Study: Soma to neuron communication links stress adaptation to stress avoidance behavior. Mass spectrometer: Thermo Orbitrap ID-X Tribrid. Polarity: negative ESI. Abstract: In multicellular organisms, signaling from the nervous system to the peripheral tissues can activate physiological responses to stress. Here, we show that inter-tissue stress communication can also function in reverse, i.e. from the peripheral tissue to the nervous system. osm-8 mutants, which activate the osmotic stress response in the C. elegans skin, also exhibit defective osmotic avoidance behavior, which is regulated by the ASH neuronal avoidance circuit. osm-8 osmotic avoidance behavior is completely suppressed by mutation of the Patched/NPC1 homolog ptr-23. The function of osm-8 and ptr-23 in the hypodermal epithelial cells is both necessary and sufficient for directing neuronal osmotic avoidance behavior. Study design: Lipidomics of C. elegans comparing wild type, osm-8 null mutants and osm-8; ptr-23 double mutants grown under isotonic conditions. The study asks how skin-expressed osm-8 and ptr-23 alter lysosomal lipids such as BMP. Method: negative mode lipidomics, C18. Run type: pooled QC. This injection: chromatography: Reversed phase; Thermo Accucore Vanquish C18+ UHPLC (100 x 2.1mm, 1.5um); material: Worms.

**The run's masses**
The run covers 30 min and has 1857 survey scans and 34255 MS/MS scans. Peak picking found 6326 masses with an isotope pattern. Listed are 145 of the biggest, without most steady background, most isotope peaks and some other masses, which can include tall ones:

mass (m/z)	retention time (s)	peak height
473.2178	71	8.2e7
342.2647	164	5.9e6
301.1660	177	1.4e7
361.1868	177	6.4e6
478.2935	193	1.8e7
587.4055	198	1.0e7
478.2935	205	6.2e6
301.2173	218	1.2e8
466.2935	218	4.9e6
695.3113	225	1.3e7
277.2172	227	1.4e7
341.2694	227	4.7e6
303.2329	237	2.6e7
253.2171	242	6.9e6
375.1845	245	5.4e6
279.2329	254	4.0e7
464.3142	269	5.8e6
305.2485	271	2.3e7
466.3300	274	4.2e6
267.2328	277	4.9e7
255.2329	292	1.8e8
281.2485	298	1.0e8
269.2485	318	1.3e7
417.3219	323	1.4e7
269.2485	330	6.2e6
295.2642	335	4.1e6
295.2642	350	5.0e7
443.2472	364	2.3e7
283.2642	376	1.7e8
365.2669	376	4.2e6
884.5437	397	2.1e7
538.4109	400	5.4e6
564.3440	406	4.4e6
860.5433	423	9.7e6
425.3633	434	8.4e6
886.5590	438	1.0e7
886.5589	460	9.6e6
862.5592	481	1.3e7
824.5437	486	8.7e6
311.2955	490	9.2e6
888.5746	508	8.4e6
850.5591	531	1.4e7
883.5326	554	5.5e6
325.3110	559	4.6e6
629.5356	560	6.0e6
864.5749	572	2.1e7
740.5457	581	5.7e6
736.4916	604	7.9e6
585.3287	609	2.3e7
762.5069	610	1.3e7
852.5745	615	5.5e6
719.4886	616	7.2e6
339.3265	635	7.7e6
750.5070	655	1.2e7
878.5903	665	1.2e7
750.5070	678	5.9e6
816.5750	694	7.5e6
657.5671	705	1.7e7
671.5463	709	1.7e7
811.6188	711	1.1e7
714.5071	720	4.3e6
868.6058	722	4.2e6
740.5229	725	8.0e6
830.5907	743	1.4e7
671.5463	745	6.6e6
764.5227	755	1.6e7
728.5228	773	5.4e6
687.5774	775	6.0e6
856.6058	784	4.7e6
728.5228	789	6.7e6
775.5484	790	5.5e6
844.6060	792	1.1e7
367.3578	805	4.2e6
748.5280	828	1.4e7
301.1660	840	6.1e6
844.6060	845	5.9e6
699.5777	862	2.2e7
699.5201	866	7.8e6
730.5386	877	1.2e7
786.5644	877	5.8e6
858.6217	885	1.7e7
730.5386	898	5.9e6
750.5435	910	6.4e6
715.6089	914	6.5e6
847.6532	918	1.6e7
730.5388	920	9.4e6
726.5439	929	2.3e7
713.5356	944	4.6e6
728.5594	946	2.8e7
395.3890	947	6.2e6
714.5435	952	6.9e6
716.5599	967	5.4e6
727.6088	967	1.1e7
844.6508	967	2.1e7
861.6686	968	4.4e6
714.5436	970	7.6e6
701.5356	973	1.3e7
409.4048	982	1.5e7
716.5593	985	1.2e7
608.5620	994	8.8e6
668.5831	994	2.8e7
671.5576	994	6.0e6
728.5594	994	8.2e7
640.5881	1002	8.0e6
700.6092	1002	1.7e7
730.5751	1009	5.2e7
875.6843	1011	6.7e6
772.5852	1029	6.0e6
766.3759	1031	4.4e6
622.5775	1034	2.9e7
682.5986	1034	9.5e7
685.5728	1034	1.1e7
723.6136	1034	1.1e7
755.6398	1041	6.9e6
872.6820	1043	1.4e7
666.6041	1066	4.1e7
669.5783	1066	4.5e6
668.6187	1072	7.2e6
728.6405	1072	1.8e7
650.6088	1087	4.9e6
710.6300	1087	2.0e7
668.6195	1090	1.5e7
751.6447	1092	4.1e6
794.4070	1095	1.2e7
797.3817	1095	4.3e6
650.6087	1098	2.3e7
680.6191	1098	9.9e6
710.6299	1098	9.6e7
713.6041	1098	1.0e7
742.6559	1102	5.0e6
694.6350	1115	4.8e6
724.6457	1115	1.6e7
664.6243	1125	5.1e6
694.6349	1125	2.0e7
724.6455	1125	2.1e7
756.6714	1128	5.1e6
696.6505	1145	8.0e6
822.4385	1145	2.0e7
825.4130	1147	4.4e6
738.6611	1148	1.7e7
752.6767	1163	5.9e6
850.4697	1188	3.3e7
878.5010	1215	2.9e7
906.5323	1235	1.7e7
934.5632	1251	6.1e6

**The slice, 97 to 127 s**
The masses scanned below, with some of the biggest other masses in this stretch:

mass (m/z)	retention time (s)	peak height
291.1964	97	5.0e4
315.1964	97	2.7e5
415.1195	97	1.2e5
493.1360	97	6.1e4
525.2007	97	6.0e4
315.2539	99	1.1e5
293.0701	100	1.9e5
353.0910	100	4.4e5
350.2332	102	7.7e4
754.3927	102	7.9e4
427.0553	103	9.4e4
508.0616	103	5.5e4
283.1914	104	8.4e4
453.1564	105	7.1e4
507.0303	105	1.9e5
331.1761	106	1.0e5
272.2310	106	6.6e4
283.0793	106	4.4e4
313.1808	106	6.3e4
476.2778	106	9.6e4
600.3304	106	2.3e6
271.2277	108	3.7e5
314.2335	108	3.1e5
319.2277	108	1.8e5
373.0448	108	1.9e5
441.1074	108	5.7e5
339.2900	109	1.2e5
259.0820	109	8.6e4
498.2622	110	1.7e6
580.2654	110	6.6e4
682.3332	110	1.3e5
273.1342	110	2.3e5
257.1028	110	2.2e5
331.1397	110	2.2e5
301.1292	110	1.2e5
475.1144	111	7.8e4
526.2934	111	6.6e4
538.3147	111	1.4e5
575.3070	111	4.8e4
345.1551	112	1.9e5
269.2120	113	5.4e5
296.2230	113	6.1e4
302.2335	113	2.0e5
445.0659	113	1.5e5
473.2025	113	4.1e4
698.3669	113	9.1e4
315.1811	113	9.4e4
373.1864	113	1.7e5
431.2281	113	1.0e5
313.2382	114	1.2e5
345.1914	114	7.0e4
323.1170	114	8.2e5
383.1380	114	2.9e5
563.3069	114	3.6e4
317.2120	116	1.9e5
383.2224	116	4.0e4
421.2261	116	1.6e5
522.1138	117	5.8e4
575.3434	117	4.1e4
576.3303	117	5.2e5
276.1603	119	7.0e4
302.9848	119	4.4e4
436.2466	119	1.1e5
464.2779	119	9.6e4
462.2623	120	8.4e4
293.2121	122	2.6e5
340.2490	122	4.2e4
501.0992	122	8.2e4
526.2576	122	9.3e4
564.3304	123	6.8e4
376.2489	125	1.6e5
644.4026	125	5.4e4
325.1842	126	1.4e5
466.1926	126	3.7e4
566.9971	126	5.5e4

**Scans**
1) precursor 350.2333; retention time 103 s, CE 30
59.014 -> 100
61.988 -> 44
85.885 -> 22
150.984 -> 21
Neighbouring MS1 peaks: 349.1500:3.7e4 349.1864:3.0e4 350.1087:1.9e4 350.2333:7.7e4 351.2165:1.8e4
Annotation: Ion formula C20H32NO4-; adduct and structure open.
Peak formulas, by exact mass:
  59.014: C2H3O2-

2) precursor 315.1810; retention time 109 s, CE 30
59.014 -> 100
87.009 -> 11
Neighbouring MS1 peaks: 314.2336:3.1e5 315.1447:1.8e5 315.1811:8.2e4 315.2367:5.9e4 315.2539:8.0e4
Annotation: Ion formula C16H27O6-; adduct and structure open.
Peak formulas, by exact mass:
  59.014: C2H3O2-
  87.009: C3H3O3-

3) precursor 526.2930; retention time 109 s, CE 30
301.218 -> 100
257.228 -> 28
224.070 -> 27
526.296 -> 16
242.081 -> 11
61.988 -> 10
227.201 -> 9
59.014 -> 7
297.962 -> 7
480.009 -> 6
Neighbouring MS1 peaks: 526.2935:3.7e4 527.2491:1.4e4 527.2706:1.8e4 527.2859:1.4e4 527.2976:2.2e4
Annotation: Ion formula C27H45NO7P-; adduct and structure open. Class: Glycerophospholipids.
Peak formulas, by exact mass:
  59.014: C2H3O2-
  224.070: C7H15NO5P-
  227.201: C14H27O2-
  242.081: C7H17NO6P-
  257.228: C19H29-
  301.218: C20H29O2-
  526.296: C27H45NO7P- precursor

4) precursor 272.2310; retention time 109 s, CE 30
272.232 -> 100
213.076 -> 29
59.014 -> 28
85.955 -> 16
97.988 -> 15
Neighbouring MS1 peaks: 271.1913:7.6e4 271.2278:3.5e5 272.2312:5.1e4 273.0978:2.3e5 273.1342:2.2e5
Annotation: Ion formula probably C16H31O3-. The selected precursor is its M+1 isotope peak.

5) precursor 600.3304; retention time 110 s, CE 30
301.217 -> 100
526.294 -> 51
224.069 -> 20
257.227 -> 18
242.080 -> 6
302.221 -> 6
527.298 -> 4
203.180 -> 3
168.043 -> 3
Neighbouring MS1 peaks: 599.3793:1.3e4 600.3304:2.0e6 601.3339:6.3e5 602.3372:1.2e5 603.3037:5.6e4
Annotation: Tentatively the lipid LPC 20:5 (C28H48NO7P, [M+CH3COO]-).
Peak formulas, by exact mass:
  224.069: C7H15NO5P-
  242.080: C7H17NO6P-
  257.227: C19H29-
  301.217: C20H29O2-
  526.294: C27H45NO7P- (loss of C3H6O2)

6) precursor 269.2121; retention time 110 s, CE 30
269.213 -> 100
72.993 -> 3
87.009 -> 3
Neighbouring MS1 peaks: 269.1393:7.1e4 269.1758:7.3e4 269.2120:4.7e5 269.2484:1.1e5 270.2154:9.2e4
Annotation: Ion C16H29O3-, likely [M-H]- of C16H30O3; structure open. This scan alone may not settle the call.
Peak formulas, by exact mass:
  72.993: C2HO3-
  87.009: C3H3O3-
  269.213: C16H29O3- precursor

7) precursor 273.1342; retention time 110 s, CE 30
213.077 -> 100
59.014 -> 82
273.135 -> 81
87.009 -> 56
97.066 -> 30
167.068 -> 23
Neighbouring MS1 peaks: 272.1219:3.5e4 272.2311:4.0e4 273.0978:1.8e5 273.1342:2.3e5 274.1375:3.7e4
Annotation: Ion formula C13H21O6-; adduct and structure open.
Peak formulas, by exact mass:
  59.014: C2H3O2-
  87.009: C3H3O3-
  97.066: C6H9O-
  213.077: C10H13O5- (loss of C3H8O)
  273.135: C13H21O6- precursor

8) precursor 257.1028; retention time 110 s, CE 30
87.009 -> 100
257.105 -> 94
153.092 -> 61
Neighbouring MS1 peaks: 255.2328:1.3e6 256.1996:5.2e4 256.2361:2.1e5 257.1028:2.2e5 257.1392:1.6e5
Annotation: Ion formula C12H17O6-; adduct and structure open.
Peak formulas, by exact mass:
  87.009: C3H3O3-
  153.092: C9H13O2-
  257.105: C12H17O6- precursor

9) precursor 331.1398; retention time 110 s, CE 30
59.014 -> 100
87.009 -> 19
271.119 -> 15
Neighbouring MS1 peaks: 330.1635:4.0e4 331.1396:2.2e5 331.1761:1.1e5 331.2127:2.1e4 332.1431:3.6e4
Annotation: Ion formula C15H23O8-; adduct and structure open.
Peak formulas, by exact mass:
  59.014: C2H3O2-
  87.009: C3H3O3-
  271.119: C13H19O6- (loss of C2H4O2)

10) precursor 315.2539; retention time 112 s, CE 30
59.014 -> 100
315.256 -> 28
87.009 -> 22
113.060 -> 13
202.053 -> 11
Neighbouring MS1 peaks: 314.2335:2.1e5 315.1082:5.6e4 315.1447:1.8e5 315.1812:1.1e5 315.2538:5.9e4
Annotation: Ion formula C18H35O4-; adduct and structure open.
Peak formulas, by exact mass:
  59.014: C2H3O2-
  87.009: C3H3O3-
  113.060: C6H9O2-
  315.256: C18H35O4- precursor

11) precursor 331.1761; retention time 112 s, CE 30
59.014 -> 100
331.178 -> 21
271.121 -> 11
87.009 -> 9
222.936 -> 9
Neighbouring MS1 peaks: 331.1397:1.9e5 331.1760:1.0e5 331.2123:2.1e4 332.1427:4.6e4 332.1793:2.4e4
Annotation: Ion formula C16H27O7-; adduct and structure open.
Peak formulas, by exact mass:
  59.014: C2H3O2-
  87.009: C3H3O3-
  331.178: C16H27O7- precursor

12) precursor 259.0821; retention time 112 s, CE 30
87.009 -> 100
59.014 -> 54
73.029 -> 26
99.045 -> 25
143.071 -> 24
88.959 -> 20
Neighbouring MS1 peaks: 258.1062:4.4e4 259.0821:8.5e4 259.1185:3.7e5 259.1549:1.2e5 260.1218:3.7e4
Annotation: Ion formula C11H15O7-; adduct and structure open.
Peak formulas, by exact mass:
  59.014: C2H3O2-
  73.029: C3H5O2-
  87.009: C3H3O3-
  99.045: C5H7O2-
  143.071: C7H11O3-

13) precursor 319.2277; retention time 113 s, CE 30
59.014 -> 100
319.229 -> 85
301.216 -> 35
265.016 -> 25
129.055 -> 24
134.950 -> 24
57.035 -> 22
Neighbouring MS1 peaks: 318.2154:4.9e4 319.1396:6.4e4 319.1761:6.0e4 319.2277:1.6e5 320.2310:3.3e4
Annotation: Ion formula C20H31O3-; adduct and structure open.
Peak formulas, by exact mass:
  57.035: C3H5O-
  59.014: C2H3O2-
  301.216: C20H29O2- (loss of H2O)
  319.229: C20H31O3- precursor

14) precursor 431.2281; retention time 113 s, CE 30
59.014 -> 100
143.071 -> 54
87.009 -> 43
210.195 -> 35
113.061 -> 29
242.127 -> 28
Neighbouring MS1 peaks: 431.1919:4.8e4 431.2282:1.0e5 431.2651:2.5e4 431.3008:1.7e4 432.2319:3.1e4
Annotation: Ion formula C21H35O9-; adduct and structure open.
Peak formulas, by exact mass:
  59.014: C2H3O2-
  87.009: C3H3O3-
  113.061: C6H9O2-
  143.071: C7H11O3-

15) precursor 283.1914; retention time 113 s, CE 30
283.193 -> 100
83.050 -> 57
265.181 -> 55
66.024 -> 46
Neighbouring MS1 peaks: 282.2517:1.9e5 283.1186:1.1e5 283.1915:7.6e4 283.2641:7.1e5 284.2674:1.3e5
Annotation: Ion formula C16H27O4-; adduct and structure open.
Chance of each structure for C16H28O4 [M-H]-:
  12-(3-acetyloxiran-2-yl)dodecanoic acid, CC(=O)C1OC1CCCCCCCCCCCC(=O)O 0.18
  C=C(O)C(C)CC(O)CCC1OC(CCCO)CC1=C 0.05
  none of these 0.77
Peak formulas, by exact mass:
  83.050: C5H7O-
  265.181: C16H25O3- (loss of H2O)
  283.193: C16H27O4- precursor

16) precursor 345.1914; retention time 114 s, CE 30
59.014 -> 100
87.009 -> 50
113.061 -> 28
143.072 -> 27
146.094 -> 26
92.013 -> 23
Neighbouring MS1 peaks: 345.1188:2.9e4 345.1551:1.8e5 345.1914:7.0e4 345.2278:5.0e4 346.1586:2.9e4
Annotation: Ion formula C17H29O7-; adduct and structure open.
Peak formulas, by exact mass:
  59.014: C2H3O2-
  87.009: C3H3O3-
  113.061: C6H9O2-

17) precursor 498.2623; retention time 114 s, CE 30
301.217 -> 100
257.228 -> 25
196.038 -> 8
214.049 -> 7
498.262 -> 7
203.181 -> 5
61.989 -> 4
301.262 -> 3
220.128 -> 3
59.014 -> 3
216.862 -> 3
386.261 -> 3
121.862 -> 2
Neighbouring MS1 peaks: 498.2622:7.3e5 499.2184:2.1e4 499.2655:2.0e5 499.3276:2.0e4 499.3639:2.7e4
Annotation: [M-H]- of LPE 20:5, C25H42NO7P (rule-based lipid annotation). The chain is known only by its carbons and double bonds.
Peak formulas, by exact mass:
  196.038: C5H11NO5P-
  203.181: C15H23-
  214.049: C5H13NO6P-
  257.228: C19H29-
  301.217: C20H29O2-
  498.262: C25H41NO7P- precursor

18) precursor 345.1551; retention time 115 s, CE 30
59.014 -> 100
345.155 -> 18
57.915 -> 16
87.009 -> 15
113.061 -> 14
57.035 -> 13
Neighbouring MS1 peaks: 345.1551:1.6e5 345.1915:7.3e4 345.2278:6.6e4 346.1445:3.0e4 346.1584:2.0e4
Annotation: Ion formula C16H25O8-; adduct and structure open.
Peak formulas, by exact mass:
  57.035: C3H5O-
  59.014: C2H3O2-
  87.009: C3H3O3-
  113.061: C6H9O2-
  345.155: C16H25O8- precursor

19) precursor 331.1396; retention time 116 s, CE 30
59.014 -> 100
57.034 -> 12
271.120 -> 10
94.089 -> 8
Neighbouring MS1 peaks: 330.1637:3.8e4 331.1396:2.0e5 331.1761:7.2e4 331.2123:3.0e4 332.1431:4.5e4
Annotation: Ion formula C15H23O8-; adduct and structure open.
Peak formulas, by exact mass:
  57.034: C3H5O-
  59.014: C2H3O2-

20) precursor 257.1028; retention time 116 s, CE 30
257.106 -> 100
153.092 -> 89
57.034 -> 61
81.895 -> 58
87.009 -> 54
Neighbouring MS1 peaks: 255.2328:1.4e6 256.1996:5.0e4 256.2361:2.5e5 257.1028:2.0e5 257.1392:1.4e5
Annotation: Ion formula C12H17O6-; adduct and structure open.
Peak formulas, by exact mass:
  57.034: C3H5O-
  87.009: C3H3O3-
  153.092: C9H13O2-
  257.106: C12H17O6- precursor

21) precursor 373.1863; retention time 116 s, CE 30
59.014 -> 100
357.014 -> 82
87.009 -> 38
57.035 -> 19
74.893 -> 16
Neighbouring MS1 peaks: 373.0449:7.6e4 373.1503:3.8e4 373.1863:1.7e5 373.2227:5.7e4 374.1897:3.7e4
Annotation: Ion formula probably C18H29O8-. The spectrum may be mixed.
Peak formulas, by exact mass:
  57.035: C3H5O-
  59.014: C2H3O2-
  87.009: C3H3O3-

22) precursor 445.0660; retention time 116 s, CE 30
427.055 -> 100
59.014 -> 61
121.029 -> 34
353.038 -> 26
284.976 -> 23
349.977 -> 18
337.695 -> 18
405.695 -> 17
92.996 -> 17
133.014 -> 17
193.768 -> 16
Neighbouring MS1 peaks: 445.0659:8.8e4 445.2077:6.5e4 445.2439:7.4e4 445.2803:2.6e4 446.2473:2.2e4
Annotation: Likely metal adduct ion. The spectrum may be mixed.

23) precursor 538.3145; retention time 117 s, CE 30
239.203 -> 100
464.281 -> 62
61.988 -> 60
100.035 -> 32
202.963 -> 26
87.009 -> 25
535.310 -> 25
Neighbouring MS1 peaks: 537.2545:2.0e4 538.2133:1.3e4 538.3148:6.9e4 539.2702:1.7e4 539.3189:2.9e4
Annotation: Ion formula C25H49NO9P-; adduct and structure open. This scan alone may not settle the call.

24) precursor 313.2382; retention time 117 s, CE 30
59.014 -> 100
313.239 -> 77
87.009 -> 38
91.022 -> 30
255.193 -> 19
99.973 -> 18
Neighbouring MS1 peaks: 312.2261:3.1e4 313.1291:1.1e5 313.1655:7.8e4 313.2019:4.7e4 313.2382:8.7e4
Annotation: Ion formula C18H33O4-; adduct and structure open.
Peak formulas, by exact mass:
  59.014: C2H3O2-
  87.009: C3H3O3-
  313.239: C18H33O4- precursor

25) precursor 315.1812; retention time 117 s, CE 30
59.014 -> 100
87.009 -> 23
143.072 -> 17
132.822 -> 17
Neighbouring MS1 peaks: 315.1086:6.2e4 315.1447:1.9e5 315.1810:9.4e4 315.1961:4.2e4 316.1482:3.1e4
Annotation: Ion formula C16H27O6-; adduct and structure open.
Peak formulas, by exact mass:
  59.014: C2H3O2-
  87.009: C3H3O3-
  143.072: C7H11O3-

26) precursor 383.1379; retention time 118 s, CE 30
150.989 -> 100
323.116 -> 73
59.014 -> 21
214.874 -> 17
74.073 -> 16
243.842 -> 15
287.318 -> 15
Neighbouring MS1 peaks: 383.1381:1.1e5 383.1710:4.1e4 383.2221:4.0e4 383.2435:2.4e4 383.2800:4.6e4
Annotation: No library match. Formula: undetermined. Mass differences fit C2H4O2 to 323.116. The spectrum may be mixed.

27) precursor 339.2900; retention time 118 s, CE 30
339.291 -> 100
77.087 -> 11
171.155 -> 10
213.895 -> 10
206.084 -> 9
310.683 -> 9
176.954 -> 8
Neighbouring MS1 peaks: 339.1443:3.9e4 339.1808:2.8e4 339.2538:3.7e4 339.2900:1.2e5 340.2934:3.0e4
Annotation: Ion formula probably C21H39O3-. The spectrum may be mixed.

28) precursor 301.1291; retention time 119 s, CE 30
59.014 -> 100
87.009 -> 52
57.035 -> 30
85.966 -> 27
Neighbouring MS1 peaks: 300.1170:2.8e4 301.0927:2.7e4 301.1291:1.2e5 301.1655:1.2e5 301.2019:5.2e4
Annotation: Ion formula C14H21O7-; adduct and structure open.
Peak formulas, by exact mass:
  57.035: C3H5O-
  59.014: C2H3O2-
  87.009: C3H3O3-

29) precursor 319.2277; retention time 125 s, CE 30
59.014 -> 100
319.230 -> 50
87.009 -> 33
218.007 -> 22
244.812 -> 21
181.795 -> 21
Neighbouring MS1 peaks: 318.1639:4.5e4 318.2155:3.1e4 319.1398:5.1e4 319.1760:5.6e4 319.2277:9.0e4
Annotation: Ion C20H31O3-, likely [M-H]- of C20H32O3; structure open.
Peak formulas, by exact mass:
  59.014: C2H3O2-
  87.009: C3H3O3-
  319.230: C20H31O3- precursor

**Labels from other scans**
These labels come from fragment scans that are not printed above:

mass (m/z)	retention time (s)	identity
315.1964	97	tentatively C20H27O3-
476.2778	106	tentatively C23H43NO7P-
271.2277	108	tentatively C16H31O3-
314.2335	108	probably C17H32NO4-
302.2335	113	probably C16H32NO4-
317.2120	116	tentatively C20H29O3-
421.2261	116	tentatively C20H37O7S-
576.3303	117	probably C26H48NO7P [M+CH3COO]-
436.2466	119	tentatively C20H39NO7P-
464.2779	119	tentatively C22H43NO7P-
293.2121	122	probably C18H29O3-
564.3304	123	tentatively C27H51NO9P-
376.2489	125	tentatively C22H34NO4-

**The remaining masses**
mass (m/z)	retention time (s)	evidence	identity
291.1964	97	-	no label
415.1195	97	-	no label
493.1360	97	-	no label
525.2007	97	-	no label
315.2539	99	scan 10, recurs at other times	C18H35O4- (perhaps background, or a peak's tail)
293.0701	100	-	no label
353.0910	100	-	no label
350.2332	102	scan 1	C20H32NO4-
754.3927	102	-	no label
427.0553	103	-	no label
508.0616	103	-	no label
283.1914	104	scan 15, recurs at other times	C16H27O4- (perhaps background, or a peak's tail)
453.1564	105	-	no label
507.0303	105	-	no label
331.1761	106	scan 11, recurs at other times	C16H27O7- (perhaps background, or a peak's tail)
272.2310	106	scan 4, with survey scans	probably an isotope peak of 271.2277
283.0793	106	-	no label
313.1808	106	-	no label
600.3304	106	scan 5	tentatively LPC 20:5, C28H48NO7P [M+CH3COO]-
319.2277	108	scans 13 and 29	probably C20H32O3 [M-H]-
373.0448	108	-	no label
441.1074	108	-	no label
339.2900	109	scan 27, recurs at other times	tentatively C21H39O3- (the spectrum may be mixed) (perhaps background, or a peak's tail)
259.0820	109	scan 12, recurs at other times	C11H15O7- (perhaps background, or a peak's tail)
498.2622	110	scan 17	LPE 20:5, C25H42NO7P [M-H]-
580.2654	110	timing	probably [M-H+CH3COONa]- of the molecule that gives 498.2622 (LPE 20:5)
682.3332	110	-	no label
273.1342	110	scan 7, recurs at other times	C13H21O6- (perhaps background, or a peak's tail)
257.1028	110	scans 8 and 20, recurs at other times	C12H17O6- (perhaps background, or a peak's tail)
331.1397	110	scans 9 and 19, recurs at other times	C15H23O8- (perhaps background, or a peak's tail)
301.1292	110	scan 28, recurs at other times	C14H21O7- (perhaps background, or a peak's tail)
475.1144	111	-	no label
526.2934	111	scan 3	C27H45NO7P-
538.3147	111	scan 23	probably C25H49NO9P-
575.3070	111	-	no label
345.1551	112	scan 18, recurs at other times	C16H25O8- (perhaps background, or a peak's tail)
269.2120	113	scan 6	probably C16H30O3 [M-H]-
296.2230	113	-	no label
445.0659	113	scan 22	probably a metal adduct ion
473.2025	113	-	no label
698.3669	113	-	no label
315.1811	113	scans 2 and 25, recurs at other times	C16H27O6- (perhaps background, or a peak's tail)
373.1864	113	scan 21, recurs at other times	tentatively C18H29O8- (the spectrum may be mixed) (perhaps background, or a peak's tail)
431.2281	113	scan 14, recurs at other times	C21H35O9- (perhaps background, or a peak's tail)
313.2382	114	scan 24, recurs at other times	C18H33O4- (perhaps background, or a peak's tail)
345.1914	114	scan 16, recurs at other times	C17H29O7- (perhaps background, or a peak's tail)
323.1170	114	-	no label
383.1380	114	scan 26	no label
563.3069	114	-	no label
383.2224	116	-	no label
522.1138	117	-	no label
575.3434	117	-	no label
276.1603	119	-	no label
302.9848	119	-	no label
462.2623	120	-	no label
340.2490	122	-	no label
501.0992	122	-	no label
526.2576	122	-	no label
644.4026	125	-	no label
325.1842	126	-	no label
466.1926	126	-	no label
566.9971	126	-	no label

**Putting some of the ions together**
- At 110 s, 2 masses probably come from one molecule, LPE 20:5 (C25H42NO7P): 498.2622 [M-H]- and 580.2654 [M-H+CH3COONa]-.